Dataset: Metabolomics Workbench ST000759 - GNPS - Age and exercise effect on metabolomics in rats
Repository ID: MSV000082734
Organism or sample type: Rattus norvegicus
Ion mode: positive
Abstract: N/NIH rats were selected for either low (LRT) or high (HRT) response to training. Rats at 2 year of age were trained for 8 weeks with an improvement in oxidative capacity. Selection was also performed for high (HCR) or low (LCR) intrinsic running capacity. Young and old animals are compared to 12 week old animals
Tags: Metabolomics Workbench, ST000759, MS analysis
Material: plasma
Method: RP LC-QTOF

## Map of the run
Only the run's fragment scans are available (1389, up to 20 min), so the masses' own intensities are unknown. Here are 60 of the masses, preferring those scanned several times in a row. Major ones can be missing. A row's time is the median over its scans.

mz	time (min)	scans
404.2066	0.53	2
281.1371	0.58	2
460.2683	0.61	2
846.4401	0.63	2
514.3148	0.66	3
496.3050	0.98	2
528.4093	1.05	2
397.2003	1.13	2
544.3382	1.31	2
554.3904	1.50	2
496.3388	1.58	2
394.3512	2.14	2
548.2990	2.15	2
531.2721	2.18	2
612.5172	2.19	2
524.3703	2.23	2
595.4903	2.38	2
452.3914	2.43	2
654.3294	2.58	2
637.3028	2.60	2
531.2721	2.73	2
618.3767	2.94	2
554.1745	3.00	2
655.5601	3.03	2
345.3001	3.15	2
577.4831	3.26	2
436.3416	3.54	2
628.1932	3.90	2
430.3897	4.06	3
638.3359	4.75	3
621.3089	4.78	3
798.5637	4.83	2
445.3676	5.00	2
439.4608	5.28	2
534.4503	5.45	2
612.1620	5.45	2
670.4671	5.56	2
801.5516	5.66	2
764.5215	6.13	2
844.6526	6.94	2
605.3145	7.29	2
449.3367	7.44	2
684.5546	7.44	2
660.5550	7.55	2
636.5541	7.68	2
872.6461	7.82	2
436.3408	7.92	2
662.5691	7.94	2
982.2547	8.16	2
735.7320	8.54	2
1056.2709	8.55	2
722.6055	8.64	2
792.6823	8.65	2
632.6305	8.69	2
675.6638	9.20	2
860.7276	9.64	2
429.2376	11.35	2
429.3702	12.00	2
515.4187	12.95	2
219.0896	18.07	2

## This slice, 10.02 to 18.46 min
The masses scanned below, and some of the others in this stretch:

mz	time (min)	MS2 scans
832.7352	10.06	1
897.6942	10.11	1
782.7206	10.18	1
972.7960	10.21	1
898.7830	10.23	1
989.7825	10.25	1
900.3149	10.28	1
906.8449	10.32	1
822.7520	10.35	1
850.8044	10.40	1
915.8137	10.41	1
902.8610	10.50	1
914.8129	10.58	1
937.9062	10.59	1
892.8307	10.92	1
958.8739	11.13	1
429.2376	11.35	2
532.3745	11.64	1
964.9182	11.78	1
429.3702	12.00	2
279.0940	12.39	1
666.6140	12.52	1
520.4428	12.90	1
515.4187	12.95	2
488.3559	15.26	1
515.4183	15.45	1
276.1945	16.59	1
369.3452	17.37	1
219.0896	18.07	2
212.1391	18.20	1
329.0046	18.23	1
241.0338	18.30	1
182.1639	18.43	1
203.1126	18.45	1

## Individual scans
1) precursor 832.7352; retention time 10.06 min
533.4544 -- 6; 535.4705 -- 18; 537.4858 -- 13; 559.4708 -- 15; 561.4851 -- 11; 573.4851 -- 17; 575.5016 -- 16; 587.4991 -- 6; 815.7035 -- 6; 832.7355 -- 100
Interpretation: Precursor ion composition C52H98NO6+; no structure assigned.
Fragment ions: 559.4708: C36H63O4+; 832.7355: precursor

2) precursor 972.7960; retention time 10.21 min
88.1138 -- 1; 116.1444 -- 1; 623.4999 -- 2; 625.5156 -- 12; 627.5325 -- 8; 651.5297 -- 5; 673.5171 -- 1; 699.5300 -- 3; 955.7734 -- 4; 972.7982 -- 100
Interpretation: Precursor ion composition C63H106NO6+; no structure assigned.
Fragment ions: 116.1444: C7H18N+; 955.7734: C63H103O6+ (NH3 lost); 972.7982: precursor

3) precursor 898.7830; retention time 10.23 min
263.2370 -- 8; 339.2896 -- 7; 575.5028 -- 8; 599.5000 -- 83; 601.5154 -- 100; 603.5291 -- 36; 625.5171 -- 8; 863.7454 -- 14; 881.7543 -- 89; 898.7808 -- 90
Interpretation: Formula only (level 4): ion C57H104NO6+; adduct uncertain.
Fragment ions: 263.2370: C18H31O+; 339.2896: C21H39O3+; 575.5028: C37H67O4+; 898.7808: precursor

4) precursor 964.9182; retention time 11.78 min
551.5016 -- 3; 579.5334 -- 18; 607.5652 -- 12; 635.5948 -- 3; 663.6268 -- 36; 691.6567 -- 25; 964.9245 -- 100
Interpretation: [M+NH4]+ of TG 58:0, C61H118O6 (rule-based lipid annotation).
Fragment ions: 579.5334: C37H71O4+; 607.5652: C39H75O4+; 663.6268: C43H83O4+; 964.9245: precursor

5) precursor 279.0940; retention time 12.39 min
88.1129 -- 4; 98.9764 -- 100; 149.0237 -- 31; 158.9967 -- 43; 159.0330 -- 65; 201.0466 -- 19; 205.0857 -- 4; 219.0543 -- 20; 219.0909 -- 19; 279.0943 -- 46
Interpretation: Likely metal adduct ion. (p = 0.62)

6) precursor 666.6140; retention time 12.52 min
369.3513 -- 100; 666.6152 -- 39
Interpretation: Level 3: CE 18:2 | C45H76O2 | [M+NH4]+.
Fragment ions: 369.3513: C27H45+; 666.6152: precursor

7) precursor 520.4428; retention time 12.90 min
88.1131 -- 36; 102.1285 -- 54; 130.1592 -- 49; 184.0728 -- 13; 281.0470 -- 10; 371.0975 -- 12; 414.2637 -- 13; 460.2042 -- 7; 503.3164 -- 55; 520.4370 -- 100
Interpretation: Low-mass fragments fit 130.1592 C8H20N+, 102.1285 C6H16N+, 88.1131 C5H14N+.

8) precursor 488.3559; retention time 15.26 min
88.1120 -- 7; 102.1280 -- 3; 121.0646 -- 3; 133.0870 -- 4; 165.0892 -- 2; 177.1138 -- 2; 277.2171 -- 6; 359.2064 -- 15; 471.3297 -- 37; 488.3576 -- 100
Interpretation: Low-mass fragments fit 133.0870 C6H13O3+, 102.1280 C6H16N+, 88.1120 C5H14N+.

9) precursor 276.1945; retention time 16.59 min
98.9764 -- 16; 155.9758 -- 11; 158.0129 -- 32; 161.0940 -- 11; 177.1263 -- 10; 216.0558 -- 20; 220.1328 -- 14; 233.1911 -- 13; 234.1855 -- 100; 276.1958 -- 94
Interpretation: Losses from the precursor: C2H2O to 234.1855, HNCO to 233.1911, C4H8 to 220.1328.

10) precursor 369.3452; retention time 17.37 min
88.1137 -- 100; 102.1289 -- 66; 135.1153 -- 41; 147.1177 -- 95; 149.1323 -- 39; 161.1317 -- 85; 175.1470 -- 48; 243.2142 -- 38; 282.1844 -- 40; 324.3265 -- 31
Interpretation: Losses from the precursor: CH3NO to 324.3265. Low-mass fragments fit 149.1323 C11H17+, 147.1177 C11H15+, 102.1289 C6H16N+.

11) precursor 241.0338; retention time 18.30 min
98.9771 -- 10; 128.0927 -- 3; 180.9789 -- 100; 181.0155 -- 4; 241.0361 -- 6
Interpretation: Candidate ion formulas, none certain: C11H13O2S2+ 0.14.

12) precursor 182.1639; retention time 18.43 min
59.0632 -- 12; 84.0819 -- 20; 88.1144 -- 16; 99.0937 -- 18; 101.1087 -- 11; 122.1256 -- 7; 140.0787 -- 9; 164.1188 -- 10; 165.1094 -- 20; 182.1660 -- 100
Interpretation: Best ion formula, uncertain: C10H20N3+. This spectrum alone may not be enough to confirm it.

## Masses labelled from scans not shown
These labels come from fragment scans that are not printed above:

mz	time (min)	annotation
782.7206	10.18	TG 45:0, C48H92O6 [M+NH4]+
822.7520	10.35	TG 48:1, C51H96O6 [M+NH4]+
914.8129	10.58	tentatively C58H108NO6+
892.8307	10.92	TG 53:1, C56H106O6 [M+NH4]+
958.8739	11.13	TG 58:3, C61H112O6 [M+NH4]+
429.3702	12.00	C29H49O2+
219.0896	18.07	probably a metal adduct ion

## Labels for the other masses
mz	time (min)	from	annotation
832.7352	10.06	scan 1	C52H98NO6+
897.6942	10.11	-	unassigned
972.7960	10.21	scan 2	C63H106NO6+
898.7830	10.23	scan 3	C57H104NO6+
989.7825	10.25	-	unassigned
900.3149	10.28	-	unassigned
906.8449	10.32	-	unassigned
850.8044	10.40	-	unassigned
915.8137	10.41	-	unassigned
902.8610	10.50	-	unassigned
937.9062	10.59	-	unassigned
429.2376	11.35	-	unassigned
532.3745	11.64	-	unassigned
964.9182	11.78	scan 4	TG 58:0, C61H118O6 [M+NH4]+
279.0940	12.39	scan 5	probably a metal adduct ion
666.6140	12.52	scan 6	CE 18:2, C45H76O2 [M+NH4]+
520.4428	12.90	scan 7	unassigned
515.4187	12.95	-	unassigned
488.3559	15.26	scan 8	unassigned
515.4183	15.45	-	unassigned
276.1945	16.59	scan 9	unassigned
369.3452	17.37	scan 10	unassigned
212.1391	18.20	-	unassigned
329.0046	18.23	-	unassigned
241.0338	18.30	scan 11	unassigned
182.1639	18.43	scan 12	tentatively C10H20N3+
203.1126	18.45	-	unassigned